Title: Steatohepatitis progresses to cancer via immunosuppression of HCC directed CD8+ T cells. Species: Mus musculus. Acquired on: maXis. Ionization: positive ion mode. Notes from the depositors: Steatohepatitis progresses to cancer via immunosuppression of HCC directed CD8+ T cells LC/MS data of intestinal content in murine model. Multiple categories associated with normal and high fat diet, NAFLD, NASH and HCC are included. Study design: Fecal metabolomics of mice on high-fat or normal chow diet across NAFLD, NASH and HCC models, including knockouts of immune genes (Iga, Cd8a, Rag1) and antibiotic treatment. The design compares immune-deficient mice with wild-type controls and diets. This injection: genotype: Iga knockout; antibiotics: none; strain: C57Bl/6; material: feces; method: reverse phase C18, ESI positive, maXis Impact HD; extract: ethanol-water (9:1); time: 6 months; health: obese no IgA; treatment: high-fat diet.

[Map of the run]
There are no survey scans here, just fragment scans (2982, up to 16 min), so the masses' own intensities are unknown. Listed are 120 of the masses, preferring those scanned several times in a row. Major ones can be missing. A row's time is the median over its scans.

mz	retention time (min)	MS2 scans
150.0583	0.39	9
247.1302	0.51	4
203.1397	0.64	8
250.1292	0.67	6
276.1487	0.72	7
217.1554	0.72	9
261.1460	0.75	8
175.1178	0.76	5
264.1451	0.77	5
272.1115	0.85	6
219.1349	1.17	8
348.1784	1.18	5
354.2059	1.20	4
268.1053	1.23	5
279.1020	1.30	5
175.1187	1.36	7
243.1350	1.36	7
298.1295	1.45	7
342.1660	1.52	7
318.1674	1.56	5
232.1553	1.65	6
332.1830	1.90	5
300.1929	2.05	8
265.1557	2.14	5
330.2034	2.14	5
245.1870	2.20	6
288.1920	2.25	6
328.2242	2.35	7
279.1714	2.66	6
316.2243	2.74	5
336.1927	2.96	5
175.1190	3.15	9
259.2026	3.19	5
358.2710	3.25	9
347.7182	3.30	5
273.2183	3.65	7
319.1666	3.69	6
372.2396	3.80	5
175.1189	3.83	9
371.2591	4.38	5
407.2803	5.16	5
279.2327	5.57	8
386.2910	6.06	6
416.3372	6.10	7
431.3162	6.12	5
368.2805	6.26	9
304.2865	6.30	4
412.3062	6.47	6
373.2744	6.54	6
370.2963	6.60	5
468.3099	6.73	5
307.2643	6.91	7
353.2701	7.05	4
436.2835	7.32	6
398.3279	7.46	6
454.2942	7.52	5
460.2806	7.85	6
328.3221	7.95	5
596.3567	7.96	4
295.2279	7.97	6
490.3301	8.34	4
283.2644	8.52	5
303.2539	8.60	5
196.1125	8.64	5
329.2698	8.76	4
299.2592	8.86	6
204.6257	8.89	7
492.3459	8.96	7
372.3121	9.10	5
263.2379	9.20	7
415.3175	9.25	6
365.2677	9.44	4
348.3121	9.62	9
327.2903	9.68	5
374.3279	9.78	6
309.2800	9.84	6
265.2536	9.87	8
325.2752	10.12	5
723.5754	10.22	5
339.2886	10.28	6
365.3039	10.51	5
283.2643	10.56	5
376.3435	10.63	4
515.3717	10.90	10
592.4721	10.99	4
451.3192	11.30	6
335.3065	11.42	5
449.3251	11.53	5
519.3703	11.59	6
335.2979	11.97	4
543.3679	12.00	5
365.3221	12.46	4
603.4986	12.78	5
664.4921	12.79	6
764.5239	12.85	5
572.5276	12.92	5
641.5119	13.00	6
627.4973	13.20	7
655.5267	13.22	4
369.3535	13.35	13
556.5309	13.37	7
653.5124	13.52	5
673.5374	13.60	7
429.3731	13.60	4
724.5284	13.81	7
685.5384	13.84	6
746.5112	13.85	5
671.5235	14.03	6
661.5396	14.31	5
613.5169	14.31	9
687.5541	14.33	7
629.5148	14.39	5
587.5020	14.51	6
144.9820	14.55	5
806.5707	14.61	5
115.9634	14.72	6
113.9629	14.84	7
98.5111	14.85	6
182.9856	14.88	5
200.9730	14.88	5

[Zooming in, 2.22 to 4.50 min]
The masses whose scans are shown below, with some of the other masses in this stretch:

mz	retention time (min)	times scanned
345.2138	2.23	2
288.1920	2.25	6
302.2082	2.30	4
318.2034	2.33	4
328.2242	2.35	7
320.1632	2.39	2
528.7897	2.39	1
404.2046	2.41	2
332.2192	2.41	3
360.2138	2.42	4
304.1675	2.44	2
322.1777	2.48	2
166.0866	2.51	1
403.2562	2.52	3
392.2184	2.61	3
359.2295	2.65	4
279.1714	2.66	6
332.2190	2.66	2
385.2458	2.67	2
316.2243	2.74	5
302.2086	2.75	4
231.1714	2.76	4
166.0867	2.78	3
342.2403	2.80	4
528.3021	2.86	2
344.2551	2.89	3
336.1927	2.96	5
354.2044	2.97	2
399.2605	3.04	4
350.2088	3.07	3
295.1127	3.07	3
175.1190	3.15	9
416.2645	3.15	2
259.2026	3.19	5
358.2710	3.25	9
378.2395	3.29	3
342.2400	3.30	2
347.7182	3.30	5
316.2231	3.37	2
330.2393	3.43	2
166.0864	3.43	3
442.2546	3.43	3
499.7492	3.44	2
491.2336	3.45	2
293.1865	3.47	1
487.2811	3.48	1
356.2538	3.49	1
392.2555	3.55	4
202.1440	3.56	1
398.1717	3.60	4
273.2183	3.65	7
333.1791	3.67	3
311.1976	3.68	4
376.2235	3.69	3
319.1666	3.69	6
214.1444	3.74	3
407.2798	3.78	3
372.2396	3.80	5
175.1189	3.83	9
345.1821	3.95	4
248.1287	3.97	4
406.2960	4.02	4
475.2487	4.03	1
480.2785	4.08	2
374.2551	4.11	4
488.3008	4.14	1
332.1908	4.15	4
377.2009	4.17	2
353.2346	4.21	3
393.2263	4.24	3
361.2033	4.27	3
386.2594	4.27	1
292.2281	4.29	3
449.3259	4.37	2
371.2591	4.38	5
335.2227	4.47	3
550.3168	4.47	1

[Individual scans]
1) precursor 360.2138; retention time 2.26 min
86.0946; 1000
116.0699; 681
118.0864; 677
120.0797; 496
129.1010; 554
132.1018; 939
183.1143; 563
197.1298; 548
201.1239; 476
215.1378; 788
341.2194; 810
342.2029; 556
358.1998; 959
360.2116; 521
Ion C16H30N3O6+, likely [M+H]+ of C16H29N3O6; structure open.
Peak assignments: m/z 360.2116 precursor | m/z 342.2029 C16H28N3O5+ loss of H2O | m/z 215.1378 C10H19N2O3+ loss of C6H11NO3 | m/z 201.1239 C9H17N2O3+ loss of C7H13NO3 | m/z 132.1018 C6H14NO2+ | m/z 120.0797 C8H10N+ | m/z 118.0864 C5H12NO2+ | m/z 116.0699 C5H10NO2+

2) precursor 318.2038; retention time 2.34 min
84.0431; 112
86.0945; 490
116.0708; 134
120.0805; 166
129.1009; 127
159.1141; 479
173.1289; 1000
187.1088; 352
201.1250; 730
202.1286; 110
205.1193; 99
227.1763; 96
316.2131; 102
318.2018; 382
Ion C14H28N3O5+, likely [M+H]+ of C14H27N3O5; structure open. This scan alone may not settle the call.
Peak assignments: m/z 318.2018 precursor | m/z 227.1763 C12H23N2O2+ loss of C2H5NO3 | m/z 205.1193 C8H17N2O4+ loss of C6H11NO | m/z 201.1250 C12H15N3+• | m/z 173.1289 C8H17N2O2+ loss of C6H11NO3 | m/z 120.0805 C8H10N+ | m/z 116.0708 C5H10NO2+

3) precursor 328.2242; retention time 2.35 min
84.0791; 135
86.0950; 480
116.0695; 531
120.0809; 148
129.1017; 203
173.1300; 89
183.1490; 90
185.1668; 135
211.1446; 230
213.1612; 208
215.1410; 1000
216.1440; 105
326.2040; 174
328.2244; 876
Ion C16H30N3O4+, likely [M+H]+ of C16H29N3O4; structure open. This scan alone may not settle the call.
Peak assignments: m/z 328.2244 precursor | m/z 215.1410 C13H17N3+• | m/z 211.1446 C11H19N2O2+ loss of C5H11NO2 | m/z 183.1490 C10H19N2O+ loss of C6H11NO3 | m/z 129.1017 C6H13N2O+ loss of C10H17NO3 | m/z 120.0809 C8H10N+ | m/z 116.0695 C5H10NO2+

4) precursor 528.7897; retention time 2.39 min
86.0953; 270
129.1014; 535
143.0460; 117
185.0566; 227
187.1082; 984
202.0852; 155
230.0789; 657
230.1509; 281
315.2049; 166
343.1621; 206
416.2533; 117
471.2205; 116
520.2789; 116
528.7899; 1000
Unknown.

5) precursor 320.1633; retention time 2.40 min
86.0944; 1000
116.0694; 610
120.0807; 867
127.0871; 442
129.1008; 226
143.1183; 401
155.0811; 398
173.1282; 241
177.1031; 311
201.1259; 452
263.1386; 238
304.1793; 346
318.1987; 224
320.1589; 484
Ion C16H22N3O4+, likely [M+H]+ of C16H21N3O4; structure open. This scan alone may not settle the call.
Chance of each structure for C16H21N3O4 [M+H]+: Gly-Phe-Pro, NCC(=O)NC(Cc1ccccc1)C(=O)N1CCCC1C(=O)O: 8% | Gly-Pro-Phe, NCC(=O)N1CCCC1C(=O)NC(Cc1ccccc1)C(=O)O: 8% | other: 84%
Peak assignments: m/z 320.1589 precursor | m/z 263.1386 C14H19N2O3+ loss of C2H3NO | m/z 173.1282 C8H17N2O2+ loss of C8H5NO2 | m/z 155.0811 C7H11N2O2+ loss of C9H11NO2 | m/z 143.1183 C7H15N2O+ loss of C9H7NO3 | m/z 127.0871 C6H11N2O+ loss of C10H11NO3 | m/z 120.0807 C8H10N+

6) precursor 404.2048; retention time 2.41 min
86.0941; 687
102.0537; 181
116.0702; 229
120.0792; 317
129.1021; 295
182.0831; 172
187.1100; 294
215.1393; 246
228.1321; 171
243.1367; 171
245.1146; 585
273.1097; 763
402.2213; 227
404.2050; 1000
By mass alone: 116.0702 C5H10NO2+.

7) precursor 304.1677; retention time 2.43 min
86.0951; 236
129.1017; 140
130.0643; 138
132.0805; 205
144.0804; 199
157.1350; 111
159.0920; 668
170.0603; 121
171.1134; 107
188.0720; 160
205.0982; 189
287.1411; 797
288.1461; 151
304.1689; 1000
Neutral losses: NH3 to 287.1411. By mass alone: 144.0804 C10H10N+, 132.0805 C9H10N+, 130.0643 C9H8N+.

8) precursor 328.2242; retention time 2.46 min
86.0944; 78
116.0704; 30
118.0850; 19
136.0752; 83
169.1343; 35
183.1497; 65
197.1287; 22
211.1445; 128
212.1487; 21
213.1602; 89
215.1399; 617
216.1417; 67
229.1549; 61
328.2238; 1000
Tentatively Ile-Pro-Val, CCC(C)C(N)C(=O)N1CCCC1C(=O)NC(C(=O)O)C(C)C or a related isomer (C16H29N3O4, [M+H]+).
Chance of each structure for C16H29N3O4 [M+H]+: Ile-Pro-Val, CCC(C)C(N)C(=O)N1CCCC1C(=O)NC(C(=O)O)C(C)C: 14% | Leu-Pro-Val, CC(C)CC(N)C(=O)N1CCCC1C(=O)NC(C(=O)O)C(C)C: 6% | Leu-Val-Pro, CC(C)CC(N)C(=O)NC(C(=O)N1CCCC1C(=O)O)C(C)C: 3% | other: 77%
Peak assignments: m/z 328.2238 precursor | m/z 229.1549 C11H21N2O3+ loss of C5H9NO | m/z 215.1399 C10H19N2O3+ loss of C6H11NO | m/z 213.1602 C11H21N2O2+ loss of C5H9NO2 | m/z 211.1445 C11H19N2O2+ loss of C5H11NO2 | m/z 183.1497 C10H19N2O+ loss of C6H11NO3 | m/z 169.1343 C9H17N2O+ loss of C7H13NO3 | m/z 136.0752 C8H10NO+ loss of C8H20N2O3 | m/z 116.0704 C5H10NO2+

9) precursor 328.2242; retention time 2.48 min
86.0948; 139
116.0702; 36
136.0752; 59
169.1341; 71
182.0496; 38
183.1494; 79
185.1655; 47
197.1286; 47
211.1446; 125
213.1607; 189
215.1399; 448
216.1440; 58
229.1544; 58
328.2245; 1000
Tentatively Ile-Pro-Val, CCC(C)C(N)C(=O)N1CCCC1C(=O)NC(C(=O)O)C(C)C or a related isomer (C16H29N3O4, [M+H]+).
Chance of each structure for C16H29N3O4 [M+H]+: Ile-Pro-Val, CCC(C)C(N)C(=O)N1CCCC1C(=O)NC(C(=O)O)C(C)C: 14% | Leu-Pro-Val, CC(C)CC(N)C(=O)N1CCCC1C(=O)NC(C(=O)O)C(C)C: 6% | Leu-Val-Pro, CC(C)CC(N)C(=O)NC(C(=O)N1CCCC1C(=O)O)C(C)C: 3% | other: 77%
Peak assignments: m/z 328.2245 precursor | m/z 229.1544 C11H21N2O3+ loss of C5H9NO | m/z 215.1399 C10H19N2O3+ loss of C6H11NO | m/z 213.1607 C11H21N2O2+ loss of C5H9NO2 | m/z 211.1446 C11H19N2O2+ loss of C5H11NO2 | m/z 197.1286 C10H17N2O2+ loss of C6H13NO2 | m/z 185.1655 C10H21N2O+ loss of C6H9NO3 | m/z 183.1494 C10H19N2O+ loss of C6H11NO3 | m/z 169.1341 C9H17N2O+ loss of C7H13NO3 | m/z 136.0752 C8H10NO+ loss of C8H20N2O3 | m/z 116.0702 C5H10NO2+

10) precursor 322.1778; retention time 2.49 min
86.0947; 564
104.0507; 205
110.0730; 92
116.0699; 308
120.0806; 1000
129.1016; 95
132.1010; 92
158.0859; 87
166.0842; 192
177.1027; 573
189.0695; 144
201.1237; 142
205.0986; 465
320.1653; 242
Tentatively Gly-Phe-Val, CC(C)C(NC(=O)C(Cc1ccccc1)NC(=O)CN)C(=O)O or a related isomer (C16H23N3O4, [M+H]+).
Peak assignments: m/z 201.1237 C9H17N2O3+ loss of C7H7NO | m/z 189.0695 C15H9+ | m/z 177.1027 C10H13N2O+ loss of C6H11NO3 | m/z 132.1010 C6H14NO2+ loss of C10H10N2O2 | m/z 129.1016 C6H13N2O+ loss of C10H11NO3 | m/z 120.0806 C8H10N+ | m/z 116.0699 C5H10NO2+

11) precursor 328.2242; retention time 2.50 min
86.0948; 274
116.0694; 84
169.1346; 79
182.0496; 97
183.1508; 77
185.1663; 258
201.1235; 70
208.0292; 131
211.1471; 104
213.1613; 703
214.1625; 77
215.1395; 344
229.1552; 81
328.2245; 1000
Composition C16H30N3O4+; not identified further. This scan alone may not settle the call.

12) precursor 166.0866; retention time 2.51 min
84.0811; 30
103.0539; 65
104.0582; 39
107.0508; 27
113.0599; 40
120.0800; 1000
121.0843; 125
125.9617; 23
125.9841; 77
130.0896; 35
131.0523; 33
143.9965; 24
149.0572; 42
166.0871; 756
Ion formula probably C9H12NO2+. May be an in-source fragment.
Peak assignments: m/z 166.0871 precursor | m/z 120.0800 C8H10N+ loss of CH2O2 | m/z 103.0539 C8H7+ loss of CH5NO2

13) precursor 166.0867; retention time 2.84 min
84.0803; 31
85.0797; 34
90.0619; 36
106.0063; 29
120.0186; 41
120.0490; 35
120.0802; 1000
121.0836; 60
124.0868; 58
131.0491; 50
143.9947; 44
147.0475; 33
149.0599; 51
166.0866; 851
Ion C9H12NO2+, likely [M+H]+ of C9H11NO2; structure open.
Chance of each structure: Phenylalanine, NC(Cc1ccccc1)C(=O)O as [M+H]+: 29% | Cinnamic acid, O=C(O)C=Cc1ccccc1 as [M+NH4]+: 9% | other: 62%
Peak assignments: m/z 166.0866 precursor | m/z 149.0599 C9H9O2+ loss of NH3 | m/z 131.0491 C9H7O+ loss of H2O + NH3 | m/z 120.0802 C8H10N+ loss of CH2O2

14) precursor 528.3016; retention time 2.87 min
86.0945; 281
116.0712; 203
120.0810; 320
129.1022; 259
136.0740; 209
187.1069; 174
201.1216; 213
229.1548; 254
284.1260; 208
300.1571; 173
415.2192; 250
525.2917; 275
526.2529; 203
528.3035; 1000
By mass alone: 120.0810 C8H10N+, 116.0712 C5H10NO2+.

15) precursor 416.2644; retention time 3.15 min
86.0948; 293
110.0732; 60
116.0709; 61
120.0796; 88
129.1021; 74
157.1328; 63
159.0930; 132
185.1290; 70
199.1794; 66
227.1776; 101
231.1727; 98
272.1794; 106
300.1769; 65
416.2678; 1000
By mass alone: 116.0709 C5H10NO2+.

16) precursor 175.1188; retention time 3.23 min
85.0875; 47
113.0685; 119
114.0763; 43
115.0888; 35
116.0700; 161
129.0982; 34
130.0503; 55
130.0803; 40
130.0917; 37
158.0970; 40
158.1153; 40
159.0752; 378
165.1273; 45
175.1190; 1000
Ion formula probably C6H15N4O2+. This spectrum alone may not be enough to confirm it.

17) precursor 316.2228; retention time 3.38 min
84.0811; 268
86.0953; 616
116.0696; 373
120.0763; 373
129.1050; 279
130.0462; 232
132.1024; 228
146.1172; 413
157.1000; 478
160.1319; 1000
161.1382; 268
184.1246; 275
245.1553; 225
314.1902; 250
By mass alone: 132.1024 C6H14NO2+, 116.0696 C5H10NO2+, 86.0953 C5H12N+, 84.0811 C5H10N+.

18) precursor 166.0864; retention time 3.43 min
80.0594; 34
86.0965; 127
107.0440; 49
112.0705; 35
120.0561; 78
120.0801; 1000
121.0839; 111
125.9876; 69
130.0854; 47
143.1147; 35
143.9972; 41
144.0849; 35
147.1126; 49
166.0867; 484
Tentatively Phenylalanine, NC(Cc1ccccc1)C(=O)O (C9H11NO2, [M+H]+). This scan alone may not settle the call.
Chance of each structure for C9H11NO2 [M+H]+: Phenylalanine, NC(Cc1ccccc1)C(=O)O: 70% | other: 30%
Peak assignments: m/z 166.0867 precursor | m/z 120.0801 C8H10N+ loss of CH2O2

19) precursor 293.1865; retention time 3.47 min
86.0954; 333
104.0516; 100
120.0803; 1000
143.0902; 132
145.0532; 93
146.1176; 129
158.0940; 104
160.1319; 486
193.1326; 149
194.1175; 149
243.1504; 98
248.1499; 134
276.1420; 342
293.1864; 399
Ion C16H25N2O3+, likely [M+H]+ of C16H24N2O3; structure open.
Chance of each structure for C16H24N2O3 [M+H]+: COC(=O)C(Cc1ccccc1)NC(=O)C(N)CC(C)C: 14% | COC(=O)C(CC(C)C)NC(=O)C(N)Cc1ccccc1: 10% | other: 76%
Peak assignments: m/z 243.1504 C15H19N2O+ | m/z 194.1175 C11H16NO2+ loss of C5H9NO | m/z 193.1326 C11H17N2O+ loss of C5H8O2 | m/z 146.1176 C7H16NO2+ loss of C9H9NO | m/z 120.0803 C8H10N+ loss of C8H15NO3 | m/z 86.0954 C5H12N+

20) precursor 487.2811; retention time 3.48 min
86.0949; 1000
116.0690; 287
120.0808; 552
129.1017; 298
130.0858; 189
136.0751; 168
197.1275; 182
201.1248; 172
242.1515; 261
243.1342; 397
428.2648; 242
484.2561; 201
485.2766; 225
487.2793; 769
By mass alone: 120.0808 C8H10N+.

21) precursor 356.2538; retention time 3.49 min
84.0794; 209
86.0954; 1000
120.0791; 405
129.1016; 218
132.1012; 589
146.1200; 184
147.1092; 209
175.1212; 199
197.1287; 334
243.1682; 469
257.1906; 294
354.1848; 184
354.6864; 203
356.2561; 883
By mass alone: 86.0954 C5H12N+.

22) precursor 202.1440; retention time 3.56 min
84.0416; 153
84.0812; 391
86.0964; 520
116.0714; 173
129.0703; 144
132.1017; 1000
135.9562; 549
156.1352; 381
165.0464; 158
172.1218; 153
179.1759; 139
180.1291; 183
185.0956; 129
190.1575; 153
Ion C10H20NO3+, likely [M+H]+ of C10H19NO3; structure open.

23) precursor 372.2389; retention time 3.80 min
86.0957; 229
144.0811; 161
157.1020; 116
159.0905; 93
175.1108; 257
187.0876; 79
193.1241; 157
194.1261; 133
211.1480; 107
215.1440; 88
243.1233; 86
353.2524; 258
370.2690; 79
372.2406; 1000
By mass alone: 157.1020 C12H13+, 144.0811 C10H10N+, 86.0957 C5H12N+.

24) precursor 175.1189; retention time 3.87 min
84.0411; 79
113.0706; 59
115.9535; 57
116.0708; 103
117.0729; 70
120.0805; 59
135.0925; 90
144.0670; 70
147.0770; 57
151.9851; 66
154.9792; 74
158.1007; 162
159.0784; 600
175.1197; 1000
Composition C6H15N4O2+; not identified further. This scan alone may not settle the call.

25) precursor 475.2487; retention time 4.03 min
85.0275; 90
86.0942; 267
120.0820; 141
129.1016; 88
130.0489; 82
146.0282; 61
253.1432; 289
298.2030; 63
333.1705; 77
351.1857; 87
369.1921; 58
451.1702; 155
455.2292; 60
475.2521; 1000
By mass alone: 130.0489 C5H8NO3+, 85.0275 C4H5O2+.

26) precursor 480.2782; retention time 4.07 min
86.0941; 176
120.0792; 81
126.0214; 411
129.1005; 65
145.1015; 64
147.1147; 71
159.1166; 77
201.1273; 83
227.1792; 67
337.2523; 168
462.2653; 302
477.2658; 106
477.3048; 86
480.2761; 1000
Composition C26H42NO5S+; not identified further. Likely class: Steroids and steroid derivatives.
Peak assignments: m/z 480.2761 precursor | m/z 462.2653 C26H40NO4S+ loss of H2O | m/z 337.2523 C24H33O+ | m/z 227.1792 C17H23+ | m/z 201.1273 C14H17O+ | m/z 159.1166 C12H15+ | m/z 145.1015 C11H13+ | m/z 126.0214 C2H8NO3S+

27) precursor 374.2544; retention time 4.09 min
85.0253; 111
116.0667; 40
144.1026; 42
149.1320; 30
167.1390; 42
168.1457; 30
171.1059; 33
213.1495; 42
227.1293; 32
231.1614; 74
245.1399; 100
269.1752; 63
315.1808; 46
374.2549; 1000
Neutral losses: C3H9N to 315.1808. By mass alone: 149.1320 C11H17+, 144.1026 C7H14NO2+.

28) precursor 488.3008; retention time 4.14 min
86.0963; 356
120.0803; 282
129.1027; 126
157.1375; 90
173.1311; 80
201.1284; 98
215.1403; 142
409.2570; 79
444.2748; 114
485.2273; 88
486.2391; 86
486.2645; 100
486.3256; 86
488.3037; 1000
By mass alone: 129.1027 C6H13N2O+, 120.0803 C8H10N+, 86.0963 C5H12N+.

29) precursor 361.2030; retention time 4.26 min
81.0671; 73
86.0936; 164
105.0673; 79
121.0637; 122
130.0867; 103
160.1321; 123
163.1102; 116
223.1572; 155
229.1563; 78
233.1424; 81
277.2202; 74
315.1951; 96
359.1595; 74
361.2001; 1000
Ion formula probably C21H29O5+.

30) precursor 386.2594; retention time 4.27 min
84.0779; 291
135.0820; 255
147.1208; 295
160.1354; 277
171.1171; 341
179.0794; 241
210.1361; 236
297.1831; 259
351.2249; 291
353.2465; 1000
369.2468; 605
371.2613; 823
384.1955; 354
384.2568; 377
By mass alone: 171.1171 C13H15+.

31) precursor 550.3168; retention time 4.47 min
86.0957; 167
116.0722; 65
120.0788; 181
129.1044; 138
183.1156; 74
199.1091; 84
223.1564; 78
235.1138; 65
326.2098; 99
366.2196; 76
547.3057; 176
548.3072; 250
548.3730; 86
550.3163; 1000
By mass alone: 86.0957 C5H12N+.

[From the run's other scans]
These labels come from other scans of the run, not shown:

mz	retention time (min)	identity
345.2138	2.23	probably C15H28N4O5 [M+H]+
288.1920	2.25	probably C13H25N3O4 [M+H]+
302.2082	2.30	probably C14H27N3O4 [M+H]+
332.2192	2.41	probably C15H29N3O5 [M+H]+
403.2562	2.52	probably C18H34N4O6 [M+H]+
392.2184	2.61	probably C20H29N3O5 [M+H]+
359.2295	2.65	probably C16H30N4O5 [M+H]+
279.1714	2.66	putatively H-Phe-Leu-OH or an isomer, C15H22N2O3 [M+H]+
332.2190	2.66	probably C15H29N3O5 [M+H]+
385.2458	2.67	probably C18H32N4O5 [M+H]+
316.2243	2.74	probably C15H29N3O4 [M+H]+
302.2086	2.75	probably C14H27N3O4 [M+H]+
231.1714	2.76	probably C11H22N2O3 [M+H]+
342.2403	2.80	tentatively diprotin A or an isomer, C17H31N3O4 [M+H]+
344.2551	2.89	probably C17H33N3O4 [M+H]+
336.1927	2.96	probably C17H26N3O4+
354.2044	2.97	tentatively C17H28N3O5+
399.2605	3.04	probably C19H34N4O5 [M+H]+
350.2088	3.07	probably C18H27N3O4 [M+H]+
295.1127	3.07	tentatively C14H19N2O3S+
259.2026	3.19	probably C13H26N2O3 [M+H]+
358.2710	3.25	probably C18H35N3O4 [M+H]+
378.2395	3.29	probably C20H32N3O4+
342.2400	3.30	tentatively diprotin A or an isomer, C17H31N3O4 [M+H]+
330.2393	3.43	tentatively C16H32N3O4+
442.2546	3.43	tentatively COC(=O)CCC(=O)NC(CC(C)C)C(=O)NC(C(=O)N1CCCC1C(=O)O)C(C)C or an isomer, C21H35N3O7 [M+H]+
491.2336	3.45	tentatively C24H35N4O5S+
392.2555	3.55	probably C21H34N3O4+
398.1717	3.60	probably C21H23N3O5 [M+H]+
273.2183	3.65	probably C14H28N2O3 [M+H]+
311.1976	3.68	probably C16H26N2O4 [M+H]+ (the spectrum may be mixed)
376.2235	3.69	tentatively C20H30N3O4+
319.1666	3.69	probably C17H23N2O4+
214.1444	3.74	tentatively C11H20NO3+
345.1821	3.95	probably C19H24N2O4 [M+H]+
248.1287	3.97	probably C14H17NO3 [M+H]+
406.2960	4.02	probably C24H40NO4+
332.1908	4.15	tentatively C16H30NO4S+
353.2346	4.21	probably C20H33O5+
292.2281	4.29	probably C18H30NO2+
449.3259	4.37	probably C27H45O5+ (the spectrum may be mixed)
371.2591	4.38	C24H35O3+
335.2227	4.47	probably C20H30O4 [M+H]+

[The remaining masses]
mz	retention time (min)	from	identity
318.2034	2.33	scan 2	probably C14H27N3O5 [M+H]+
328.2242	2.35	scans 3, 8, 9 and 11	tentatively Ile-Pro-Val or an isomer, C16H29N3O4 [M+H]+
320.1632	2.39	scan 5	probably C16H21N3O4 [M+H]+
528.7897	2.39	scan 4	no label
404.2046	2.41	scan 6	no label
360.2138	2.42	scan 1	probably C16H29N3O6 [M+H]+
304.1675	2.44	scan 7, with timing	probably [M+H-H2O]+ of the molecule that gives 322.1777 (tentatively Gly-Phe-Val or an isomer)
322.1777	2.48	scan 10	tentatively Gly-Phe-Val or an isomer, C16H23N3O4 [M+H]+
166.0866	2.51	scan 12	tentatively C9H12NO2+
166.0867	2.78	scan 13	probably C9H11NO2 [M+H]+
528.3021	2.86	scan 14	no label
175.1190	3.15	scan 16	tentatively C6H15N4O2+
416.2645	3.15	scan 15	no label
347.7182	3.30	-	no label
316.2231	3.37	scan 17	no label
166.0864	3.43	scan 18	tentatively Phenylalanine, C9H11NO2 [M+H]+
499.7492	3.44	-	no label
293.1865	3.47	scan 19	probably C16H24N2O3 [M+H]+
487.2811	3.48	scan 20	no label
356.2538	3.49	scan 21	no label
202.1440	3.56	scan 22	probably C10H19NO3 [M+H]+
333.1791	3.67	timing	probably [M+Na]+ of the molecule that gives 311.1976 (C16H26N2O4)
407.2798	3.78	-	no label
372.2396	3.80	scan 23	no label
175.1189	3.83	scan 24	probably C6H15N4O2+
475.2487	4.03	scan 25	no label
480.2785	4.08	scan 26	C26H42NO5S+
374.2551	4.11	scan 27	no label
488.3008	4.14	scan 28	no label
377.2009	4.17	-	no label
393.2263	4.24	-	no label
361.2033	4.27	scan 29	tentatively C21H29O5+
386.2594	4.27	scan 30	no label
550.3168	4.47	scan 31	no label

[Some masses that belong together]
- At 2.48 min, 2 masses probably come from one molecule, tentatively Gly-Phe-Val or an isomer (C16H23N3O4): 322.1777 [M+H]+ and 304.1675 [M+H-H2O]+.
- At 3.68 min, 2 masses probably come from one molecule, C16H26N2O4: 311.1976 [M+H]+ and 333.1791 [M+Na]+.